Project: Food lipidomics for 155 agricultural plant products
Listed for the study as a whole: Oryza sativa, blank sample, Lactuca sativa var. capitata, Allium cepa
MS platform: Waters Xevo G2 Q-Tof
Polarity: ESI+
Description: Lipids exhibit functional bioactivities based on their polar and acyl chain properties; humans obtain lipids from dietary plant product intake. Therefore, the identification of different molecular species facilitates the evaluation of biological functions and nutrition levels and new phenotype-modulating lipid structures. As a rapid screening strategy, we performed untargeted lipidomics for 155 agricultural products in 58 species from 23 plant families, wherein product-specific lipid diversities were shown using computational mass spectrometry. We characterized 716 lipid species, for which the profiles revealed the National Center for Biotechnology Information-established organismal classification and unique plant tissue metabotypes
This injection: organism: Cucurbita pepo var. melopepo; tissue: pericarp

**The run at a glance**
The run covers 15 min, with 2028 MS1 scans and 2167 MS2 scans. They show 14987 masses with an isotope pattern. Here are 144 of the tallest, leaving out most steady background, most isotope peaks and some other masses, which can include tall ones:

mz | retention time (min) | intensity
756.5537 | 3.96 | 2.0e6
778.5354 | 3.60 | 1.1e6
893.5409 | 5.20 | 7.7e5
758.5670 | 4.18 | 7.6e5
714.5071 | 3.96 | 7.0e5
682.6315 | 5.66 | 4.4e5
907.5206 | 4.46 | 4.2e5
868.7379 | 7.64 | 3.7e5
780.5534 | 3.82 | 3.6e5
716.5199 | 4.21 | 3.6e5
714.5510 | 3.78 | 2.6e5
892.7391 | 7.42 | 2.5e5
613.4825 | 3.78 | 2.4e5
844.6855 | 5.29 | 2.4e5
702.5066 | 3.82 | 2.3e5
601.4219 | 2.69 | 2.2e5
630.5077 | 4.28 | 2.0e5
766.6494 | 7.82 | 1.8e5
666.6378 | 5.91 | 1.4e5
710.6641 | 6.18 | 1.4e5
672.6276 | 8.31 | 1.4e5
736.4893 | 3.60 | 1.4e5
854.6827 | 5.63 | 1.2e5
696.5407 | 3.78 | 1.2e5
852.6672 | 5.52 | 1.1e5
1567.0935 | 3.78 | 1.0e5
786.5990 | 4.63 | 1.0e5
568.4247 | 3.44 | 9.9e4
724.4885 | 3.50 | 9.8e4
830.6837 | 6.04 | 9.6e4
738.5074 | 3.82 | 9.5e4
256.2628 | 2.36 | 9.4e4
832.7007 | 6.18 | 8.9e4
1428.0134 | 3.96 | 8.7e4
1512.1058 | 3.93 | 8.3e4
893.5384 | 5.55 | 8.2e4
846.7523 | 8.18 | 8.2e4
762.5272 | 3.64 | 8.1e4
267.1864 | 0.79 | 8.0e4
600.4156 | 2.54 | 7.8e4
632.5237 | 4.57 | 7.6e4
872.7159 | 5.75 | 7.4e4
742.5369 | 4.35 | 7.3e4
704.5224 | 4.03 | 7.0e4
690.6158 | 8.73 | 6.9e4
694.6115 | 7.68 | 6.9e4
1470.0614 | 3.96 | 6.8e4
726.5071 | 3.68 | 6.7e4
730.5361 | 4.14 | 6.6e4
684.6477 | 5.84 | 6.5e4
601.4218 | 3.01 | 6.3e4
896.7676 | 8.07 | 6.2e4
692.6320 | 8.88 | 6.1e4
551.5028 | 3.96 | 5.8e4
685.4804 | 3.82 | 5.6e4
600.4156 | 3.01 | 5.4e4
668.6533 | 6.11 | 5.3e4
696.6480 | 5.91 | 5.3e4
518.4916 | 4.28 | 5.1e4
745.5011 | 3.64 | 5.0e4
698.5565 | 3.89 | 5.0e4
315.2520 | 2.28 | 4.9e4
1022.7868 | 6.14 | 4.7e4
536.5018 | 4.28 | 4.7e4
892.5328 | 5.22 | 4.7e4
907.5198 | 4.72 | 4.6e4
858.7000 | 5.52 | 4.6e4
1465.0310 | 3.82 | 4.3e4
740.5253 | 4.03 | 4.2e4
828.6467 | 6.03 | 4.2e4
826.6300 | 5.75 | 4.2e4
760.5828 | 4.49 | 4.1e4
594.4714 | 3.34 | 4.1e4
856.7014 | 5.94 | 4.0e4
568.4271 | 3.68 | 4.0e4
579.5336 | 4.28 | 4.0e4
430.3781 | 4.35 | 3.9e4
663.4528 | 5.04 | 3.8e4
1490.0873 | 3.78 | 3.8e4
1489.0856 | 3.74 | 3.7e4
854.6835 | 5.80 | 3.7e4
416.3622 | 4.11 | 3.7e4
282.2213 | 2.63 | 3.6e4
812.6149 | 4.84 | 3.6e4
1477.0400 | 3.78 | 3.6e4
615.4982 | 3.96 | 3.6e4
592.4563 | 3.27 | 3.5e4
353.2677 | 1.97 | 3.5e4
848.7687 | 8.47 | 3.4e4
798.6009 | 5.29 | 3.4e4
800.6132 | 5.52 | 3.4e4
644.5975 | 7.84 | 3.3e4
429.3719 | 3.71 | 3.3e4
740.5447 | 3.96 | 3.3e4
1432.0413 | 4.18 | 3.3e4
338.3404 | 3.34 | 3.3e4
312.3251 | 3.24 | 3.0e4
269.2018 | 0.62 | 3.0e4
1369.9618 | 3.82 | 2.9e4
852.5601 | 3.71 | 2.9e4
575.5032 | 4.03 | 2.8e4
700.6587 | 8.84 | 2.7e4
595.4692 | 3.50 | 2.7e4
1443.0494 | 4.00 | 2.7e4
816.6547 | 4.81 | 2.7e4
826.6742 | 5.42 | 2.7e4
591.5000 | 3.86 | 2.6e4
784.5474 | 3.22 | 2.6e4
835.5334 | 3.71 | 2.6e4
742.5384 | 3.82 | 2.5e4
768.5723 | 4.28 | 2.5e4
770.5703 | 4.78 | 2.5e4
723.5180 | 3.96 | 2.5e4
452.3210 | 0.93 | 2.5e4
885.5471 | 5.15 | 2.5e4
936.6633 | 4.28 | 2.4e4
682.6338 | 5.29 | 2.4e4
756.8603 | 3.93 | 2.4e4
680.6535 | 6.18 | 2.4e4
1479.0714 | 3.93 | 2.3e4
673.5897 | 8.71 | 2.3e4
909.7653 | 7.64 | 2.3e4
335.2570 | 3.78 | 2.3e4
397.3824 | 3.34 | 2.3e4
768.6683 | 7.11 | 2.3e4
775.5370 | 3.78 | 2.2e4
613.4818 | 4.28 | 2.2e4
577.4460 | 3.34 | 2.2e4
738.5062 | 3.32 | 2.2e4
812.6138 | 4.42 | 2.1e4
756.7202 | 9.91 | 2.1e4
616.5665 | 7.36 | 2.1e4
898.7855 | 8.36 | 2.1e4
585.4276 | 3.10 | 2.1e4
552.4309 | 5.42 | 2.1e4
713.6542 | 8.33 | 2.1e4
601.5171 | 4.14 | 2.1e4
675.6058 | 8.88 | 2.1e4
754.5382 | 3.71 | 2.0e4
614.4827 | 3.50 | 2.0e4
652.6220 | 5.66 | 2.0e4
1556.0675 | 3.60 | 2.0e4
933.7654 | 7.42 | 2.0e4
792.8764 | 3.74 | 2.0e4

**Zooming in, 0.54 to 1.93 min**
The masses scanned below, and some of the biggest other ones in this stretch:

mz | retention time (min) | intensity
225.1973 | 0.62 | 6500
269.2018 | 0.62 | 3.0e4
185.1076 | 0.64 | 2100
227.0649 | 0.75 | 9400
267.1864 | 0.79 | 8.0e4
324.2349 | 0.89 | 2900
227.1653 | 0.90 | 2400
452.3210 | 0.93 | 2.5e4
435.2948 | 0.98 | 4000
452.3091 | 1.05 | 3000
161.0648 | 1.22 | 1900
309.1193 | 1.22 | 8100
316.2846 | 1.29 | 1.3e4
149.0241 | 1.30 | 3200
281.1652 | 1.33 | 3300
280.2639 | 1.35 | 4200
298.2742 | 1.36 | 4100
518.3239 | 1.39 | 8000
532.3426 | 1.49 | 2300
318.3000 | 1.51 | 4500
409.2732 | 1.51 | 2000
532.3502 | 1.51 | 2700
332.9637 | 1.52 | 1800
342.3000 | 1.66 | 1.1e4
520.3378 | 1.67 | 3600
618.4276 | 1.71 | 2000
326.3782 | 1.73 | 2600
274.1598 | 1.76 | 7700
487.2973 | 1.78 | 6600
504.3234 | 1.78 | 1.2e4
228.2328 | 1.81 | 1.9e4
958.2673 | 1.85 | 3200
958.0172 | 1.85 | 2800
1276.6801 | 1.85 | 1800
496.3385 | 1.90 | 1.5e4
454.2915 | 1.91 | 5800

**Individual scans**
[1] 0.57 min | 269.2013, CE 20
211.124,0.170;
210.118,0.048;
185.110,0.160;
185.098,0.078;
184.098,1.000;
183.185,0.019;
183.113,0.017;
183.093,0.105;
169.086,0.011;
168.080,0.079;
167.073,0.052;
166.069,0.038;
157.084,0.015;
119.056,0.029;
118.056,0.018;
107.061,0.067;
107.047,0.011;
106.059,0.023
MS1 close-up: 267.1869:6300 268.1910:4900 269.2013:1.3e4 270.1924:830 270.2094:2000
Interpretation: 6PPD, CC(C)CC(C)Nc1ccc(Nc2ccccc2)cc1; C18H24N2, [M+H]+. No standard was run.
Peaks: m/z 211.124 C14H15N2+ from *C(C)Nc1ccc(Nc2ccccc2)cc1; m/z 183.093 C12H11N2+ (C6H14 lost); m/z 168.080 C12H10N+ (C6H15N lost); m/z 107.061 C6H7N2+ (C12H18 lost)
Possible structures for C18H24N2 [M+H]+ (probability): 0.94 6PPD, CC(C)CC(C)Nc1ccc(Nc2ccccc2)cc1; 0.06 something else

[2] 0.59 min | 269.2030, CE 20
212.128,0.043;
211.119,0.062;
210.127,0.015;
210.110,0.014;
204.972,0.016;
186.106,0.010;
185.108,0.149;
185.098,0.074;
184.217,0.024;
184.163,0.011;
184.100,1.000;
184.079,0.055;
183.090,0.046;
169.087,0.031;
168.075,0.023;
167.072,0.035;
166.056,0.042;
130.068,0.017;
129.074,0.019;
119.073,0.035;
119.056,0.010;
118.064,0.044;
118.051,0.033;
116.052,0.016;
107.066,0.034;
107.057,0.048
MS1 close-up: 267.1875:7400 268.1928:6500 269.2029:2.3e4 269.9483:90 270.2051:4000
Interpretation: 6PPD, CC(C)CC(C)Nc1ccc(Nc2ccccc2)cc1; C18H24N2, [M+H]+. No standard was run. Class: Organonitrogen compounds.
Peaks: m/z 185.108 C12H13N2+ (C6H12 lost); m/z 183.090 C12H11N2+ (C6H14 lost); m/z 118.064 C8H8N+ (C10H17N lost)
Possible structures for C18H24N2 [M+H]+ (probability): 0.93 6PPD, CC(C)CC(C)Nc1ccc(Nc2ccccc2)cc1; 0.07 something else

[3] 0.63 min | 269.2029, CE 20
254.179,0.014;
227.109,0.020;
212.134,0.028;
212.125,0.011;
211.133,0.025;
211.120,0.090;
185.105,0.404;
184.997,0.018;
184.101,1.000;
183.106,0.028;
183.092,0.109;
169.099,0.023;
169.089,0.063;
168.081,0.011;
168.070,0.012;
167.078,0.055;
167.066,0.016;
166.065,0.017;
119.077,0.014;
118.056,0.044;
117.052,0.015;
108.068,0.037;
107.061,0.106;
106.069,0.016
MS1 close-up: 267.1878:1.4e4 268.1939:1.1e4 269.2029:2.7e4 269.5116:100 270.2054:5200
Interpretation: 6PPD, CC(C)CC(C)Nc1ccc(Nc2ccccc2)cc1; C18H24N2, [M+H]+. No standard was run.
Peaks: m/z 183.092 C12H11N2+ (C6H14 lost); m/z 107.061 C6H7N2+ (C12H18 lost)
Possible structures for C18H24N2 [M+H]+ (probability): 0.94 6PPD, CC(C)CC(C)Nc1ccc(Nc2ccccc2)cc1; 0.06 something else

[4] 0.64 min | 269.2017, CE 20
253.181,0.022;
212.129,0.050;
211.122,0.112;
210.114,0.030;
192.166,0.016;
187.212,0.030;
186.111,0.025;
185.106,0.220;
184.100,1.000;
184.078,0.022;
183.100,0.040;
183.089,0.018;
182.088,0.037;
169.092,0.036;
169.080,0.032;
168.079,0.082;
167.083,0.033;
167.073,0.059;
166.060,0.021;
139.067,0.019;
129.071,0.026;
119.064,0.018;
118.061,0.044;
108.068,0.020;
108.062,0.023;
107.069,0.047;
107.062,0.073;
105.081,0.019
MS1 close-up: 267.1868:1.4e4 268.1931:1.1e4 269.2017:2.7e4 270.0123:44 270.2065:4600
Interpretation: 6PPD, CC(C)CC(C)Nc1ccc(Nc2ccccc2)cc1; C18H24N2, [M+H]+. No standard was run.
Peaks: m/z 211.122 C14H15N2+ from *C(C)Nc1ccc(Nc2ccccc2)cc1; m/z 107.062 C6H7N2+ (C12H18 lost)
Possible structures for C18H24N2 [M+H]+ (probability): 0.92 6PPD, CC(C)CC(C)Nc1ccc(Nc2ccccc2)cc1; 0.08 something else

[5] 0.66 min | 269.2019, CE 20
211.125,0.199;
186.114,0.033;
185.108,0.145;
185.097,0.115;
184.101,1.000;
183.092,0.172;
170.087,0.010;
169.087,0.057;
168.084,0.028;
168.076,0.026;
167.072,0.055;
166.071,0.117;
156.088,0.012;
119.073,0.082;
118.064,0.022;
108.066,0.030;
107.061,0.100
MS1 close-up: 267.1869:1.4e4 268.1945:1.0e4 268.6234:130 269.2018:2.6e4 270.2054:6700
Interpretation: 6PPD, CC(C)CC(C)Nc1ccc(Nc2ccccc2)cc1; C18H24N2, [M+H]+. No standard was run. Class: Organonitrogen compounds.
Peaks: m/z 211.125 C14H15N2+ from *C(C)Nc1ccc(Nc2ccccc2)cc1; m/z 185.108 C12H13N2+ (C6H12 lost); m/z 183.092 C12H11N2+ (C6H14 lost); m/z 107.061 C6H7N2+ (C12H18 lost)
Possible structures for C18H24N2 [M+H]+ (probability): 0.94 6PPD, CC(C)CC(C)Nc1ccc(Nc2ccccc2)cc1; 0.06 something else

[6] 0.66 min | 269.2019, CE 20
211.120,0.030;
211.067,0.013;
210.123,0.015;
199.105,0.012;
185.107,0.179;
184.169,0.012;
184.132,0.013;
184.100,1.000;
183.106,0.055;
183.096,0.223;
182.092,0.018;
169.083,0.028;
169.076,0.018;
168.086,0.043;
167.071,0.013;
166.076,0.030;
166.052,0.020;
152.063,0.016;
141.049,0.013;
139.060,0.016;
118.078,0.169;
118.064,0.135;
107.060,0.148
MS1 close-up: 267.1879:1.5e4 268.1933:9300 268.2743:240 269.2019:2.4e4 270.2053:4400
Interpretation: 6PPD, CC(C)CC(C)Nc1ccc(Nc2ccccc2)cc1; C18H24N2, [M+H]+. No standard was run.
Peaks: m/z 185.107 C12H13N2+ (C6H12 lost); m/z 118.064 C8H8N+ (C10H17N lost); m/z 107.060 C6H7N2+ (C12H18 lost)
Possible structures for C18H24N2 [M+H]+ (probability): 0.92 6PPD, CC(C)CC(C)Nc1ccc(Nc2ccccc2)cc1; 0.08 something else

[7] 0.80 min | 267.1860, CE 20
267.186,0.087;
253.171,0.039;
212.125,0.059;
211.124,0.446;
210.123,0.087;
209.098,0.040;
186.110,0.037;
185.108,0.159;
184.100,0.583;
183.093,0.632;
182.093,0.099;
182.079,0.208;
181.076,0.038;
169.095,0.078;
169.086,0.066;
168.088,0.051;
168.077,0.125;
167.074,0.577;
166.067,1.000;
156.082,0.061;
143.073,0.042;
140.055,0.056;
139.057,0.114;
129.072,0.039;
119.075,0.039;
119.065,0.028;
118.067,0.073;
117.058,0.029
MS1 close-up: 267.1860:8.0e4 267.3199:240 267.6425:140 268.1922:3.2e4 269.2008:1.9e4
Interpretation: Likely formula C18H22N2 ([M+H]+, ion C18H23N2+).
Peaks: m/z 267.186 precursor; m/z 211.124 C14H15N2+ (C4H8 lost); m/z 185.108 C12H13N2+ (C6H10 lost); m/z 183.093 C12H11N2+ (C6H12 lost); m/z 166.067 C12H8N+ (C6H15N lost); m/z 156.082 C11H10N+ (C7H13N lost)

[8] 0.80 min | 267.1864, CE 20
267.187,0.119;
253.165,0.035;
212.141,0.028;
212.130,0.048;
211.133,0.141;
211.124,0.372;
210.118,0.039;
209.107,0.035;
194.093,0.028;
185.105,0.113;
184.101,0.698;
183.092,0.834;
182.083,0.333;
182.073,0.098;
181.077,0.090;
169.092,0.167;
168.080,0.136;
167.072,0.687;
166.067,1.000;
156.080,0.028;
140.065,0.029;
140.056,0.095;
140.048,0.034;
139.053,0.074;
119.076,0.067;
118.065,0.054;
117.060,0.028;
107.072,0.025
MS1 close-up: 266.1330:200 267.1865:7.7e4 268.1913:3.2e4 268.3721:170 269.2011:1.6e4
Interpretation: Likely formula C18H22N2 ([M+H]+, ion C18H23N2+).
Peaks: m/z 267.187 precursor; m/z 211.124 C14H15N2+ (C4H8 lost); m/z 183.092 C12H11N2+ (C6H12 lost); m/z 181.077 C12H9N2+ (C6H14 lost); m/z 168.080 C12H10N+ (C6H13N lost); m/z 166.067 C12H8N+ (C6H15N lost); m/z 139.053 C11H7+ (C7H16N2 lost); m/z 118.065 C8H8N+ (C10H15N lost)

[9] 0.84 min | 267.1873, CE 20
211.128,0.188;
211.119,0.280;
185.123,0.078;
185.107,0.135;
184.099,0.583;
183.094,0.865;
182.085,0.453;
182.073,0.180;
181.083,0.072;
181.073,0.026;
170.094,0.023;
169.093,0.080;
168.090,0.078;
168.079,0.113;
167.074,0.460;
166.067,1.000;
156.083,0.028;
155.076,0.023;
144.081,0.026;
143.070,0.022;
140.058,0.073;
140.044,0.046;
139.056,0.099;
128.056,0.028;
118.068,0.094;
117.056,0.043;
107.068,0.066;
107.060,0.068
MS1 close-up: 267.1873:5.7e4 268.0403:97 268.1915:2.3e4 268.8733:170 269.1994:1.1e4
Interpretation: Likely formula C18H22N2 ([M+H]+, ion C18H23N2+).
Peaks: m/z 185.107 C12H13N2+ (C6H10 lost); m/z 183.094 C12H11N2+ (C6H12 lost); m/z 166.067 C12H8N+ (C6H15N lost); m/z 139.056 C11H7+ (C7H16N2 lost); m/z 107.060 C6H7N2+ (C12H16 lost)

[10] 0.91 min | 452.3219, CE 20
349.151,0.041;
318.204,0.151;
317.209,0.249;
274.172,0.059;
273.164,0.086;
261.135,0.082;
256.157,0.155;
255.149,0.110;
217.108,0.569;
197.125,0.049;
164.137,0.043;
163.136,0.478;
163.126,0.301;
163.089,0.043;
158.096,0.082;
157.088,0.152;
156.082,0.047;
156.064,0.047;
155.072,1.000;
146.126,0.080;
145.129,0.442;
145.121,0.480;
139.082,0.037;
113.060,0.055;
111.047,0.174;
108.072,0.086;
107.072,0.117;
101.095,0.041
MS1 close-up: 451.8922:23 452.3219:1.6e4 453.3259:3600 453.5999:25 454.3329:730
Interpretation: Composition C22H46NO8+; not identified further.
Peaks: m/z 217.108 C10H17O5+; m/z 158.096 C11H12N+; m/z 157.088 C8H13O3+; m/z 156.082 C11H10N+; m/z 156.064 C7H10NO3+; m/z 155.072 C8H11O3+; m/z 145.121 C8H17O2+; m/z 113.060 C6H9O2+; m/z 107.072 C4H11O3+; m/z 101.095 C6H13O+

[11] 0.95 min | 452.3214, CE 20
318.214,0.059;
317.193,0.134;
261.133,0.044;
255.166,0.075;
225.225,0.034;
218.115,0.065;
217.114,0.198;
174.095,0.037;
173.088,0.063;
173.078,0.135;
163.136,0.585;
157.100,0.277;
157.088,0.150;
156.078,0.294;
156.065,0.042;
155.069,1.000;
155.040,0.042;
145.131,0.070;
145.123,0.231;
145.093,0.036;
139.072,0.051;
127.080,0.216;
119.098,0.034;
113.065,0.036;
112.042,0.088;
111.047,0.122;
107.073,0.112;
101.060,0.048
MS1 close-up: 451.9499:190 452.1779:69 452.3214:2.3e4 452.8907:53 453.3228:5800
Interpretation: Composition C22H46NO8+; not identified further.
Peaks: m/z 157.100 C12H13+; m/z 157.088 C8H13O3+; m/z 156.065 C7H10NO3+; m/z 155.069 C8H11O3+; m/z 145.123 C8H17O2+; m/z 101.060 C5H9O2+

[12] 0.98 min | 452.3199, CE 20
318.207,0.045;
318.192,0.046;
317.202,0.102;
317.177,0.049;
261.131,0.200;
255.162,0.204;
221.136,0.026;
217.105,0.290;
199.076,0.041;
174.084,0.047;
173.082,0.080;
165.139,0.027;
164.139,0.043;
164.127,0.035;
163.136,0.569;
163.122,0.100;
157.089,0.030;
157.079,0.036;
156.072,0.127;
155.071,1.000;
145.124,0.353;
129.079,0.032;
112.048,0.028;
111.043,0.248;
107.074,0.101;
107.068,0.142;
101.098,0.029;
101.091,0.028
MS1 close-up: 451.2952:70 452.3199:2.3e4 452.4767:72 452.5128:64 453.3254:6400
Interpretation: Composition C22H46NO8+; not identified further.
Peaks: m/z 217.105 C10H17O5+; m/z 199.076 C13H11O2+; m/z 173.082 C8H13O4+; m/z 155.071 C8H11O3+; m/z 145.124 C8H17O2+; m/z 111.043 C6H7O2+

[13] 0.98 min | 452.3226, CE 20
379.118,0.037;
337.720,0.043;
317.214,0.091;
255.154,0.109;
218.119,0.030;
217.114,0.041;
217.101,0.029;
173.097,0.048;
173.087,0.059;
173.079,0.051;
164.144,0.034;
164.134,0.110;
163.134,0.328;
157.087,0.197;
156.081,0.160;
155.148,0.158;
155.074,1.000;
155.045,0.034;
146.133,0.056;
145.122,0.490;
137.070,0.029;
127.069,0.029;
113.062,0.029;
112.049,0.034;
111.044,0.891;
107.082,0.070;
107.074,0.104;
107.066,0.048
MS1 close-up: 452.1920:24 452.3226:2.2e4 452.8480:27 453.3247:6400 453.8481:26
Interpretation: Composition C22H46NO8+; not identified further.
Peaks: m/z 173.097 C12H13O+; m/z 173.079 C8H13O4+; m/z 163.134 C8H19O3+; m/z 157.087 C8H13O3+; m/z 156.081 C11H10N+; m/z 145.122 C8H17O2+; m/z 111.044 C6H7O2+

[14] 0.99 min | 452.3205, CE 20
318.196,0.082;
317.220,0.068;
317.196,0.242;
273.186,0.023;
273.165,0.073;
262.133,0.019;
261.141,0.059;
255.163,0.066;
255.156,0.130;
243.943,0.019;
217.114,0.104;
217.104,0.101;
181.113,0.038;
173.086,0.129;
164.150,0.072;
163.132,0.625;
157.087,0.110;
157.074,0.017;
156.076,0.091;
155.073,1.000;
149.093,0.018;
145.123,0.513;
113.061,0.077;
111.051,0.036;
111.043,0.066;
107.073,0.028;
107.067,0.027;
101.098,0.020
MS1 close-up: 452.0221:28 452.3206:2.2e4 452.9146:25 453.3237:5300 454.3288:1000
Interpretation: Composition C22H46NO8+; not identified further.
Peaks: m/z 163.132 C8H19O3+; m/z 157.087 C8H13O3+; m/z 145.123 C8H17O2+; m/z 113.061 C6H9O2+; m/z 111.043 C6H7O2+

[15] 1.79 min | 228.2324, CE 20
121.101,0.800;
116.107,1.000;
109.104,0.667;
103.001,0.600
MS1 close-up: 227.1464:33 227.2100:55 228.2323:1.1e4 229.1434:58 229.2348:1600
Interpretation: Composition C14H30NO+; not identified further.
Peaks: m/z 121.101 C9H13+; m/z 116.107 C6H14NO+ (C8H16 lost)

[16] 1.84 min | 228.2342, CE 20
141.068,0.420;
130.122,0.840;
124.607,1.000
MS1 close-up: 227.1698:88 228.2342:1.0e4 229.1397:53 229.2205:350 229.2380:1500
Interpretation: Composition C14H30NO+; not identified further. A better scan would help confirm this. Much of the strong signal is not assigned to this ion.

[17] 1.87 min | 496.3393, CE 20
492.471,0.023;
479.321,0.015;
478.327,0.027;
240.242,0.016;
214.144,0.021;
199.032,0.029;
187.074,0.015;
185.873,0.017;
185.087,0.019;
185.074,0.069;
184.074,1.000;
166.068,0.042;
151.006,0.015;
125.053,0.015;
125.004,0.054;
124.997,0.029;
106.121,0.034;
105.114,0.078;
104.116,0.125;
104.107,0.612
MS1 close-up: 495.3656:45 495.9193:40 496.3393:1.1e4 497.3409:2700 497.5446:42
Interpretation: Lipid: LPC 16:0 (C24H50NO7P, [M+H]+). Branching and the place of the chain on the backbone are not determined.
Peaks: m/z 104.107 C5H14NO+

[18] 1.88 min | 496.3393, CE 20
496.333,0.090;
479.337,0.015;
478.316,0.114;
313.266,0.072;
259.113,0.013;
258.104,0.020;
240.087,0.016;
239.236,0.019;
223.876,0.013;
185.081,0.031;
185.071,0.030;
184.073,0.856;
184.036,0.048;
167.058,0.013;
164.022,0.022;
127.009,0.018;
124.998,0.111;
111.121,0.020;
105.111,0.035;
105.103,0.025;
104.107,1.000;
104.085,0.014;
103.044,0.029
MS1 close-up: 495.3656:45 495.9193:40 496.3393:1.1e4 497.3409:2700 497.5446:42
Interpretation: LPC 16:0, C24H50NO7P, [M+H]+; lysophosphatidylcholine by its class-specific fragments.
Peaks: m/z 184.073 C5H15NO4P+; m/z 184.036 C4H11NO5P+; m/z 124.998 C2H6O4P+; m/z 104.107 C5H14NO+

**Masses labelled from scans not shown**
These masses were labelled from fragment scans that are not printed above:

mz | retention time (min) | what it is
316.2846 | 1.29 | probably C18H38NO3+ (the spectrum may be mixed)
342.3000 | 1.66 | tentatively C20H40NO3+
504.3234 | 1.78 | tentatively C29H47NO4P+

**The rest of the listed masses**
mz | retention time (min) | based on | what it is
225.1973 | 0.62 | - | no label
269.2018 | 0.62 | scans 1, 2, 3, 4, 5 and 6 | 6PPD, C18H24N2 [M+H]+, usually a lab contaminant
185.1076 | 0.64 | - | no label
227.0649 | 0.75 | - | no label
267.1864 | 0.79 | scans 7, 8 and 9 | probably C18H22N2 [M+H]+
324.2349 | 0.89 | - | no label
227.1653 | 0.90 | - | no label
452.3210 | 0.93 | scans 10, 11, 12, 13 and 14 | C22H46NO8+
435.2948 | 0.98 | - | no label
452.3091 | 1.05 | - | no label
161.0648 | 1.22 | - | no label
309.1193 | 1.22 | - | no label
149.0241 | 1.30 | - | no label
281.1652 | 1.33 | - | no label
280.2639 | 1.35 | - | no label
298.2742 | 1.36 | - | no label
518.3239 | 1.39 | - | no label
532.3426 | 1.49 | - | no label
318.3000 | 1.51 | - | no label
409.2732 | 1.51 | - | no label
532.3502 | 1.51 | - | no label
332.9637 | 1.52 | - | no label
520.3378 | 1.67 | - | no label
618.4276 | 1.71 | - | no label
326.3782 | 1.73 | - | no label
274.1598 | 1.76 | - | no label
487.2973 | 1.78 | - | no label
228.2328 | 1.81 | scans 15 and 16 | C14H30NO+
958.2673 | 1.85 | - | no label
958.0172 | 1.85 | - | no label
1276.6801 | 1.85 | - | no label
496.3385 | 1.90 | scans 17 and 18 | LPC 16:0, C24H50NO7P [M+H]+
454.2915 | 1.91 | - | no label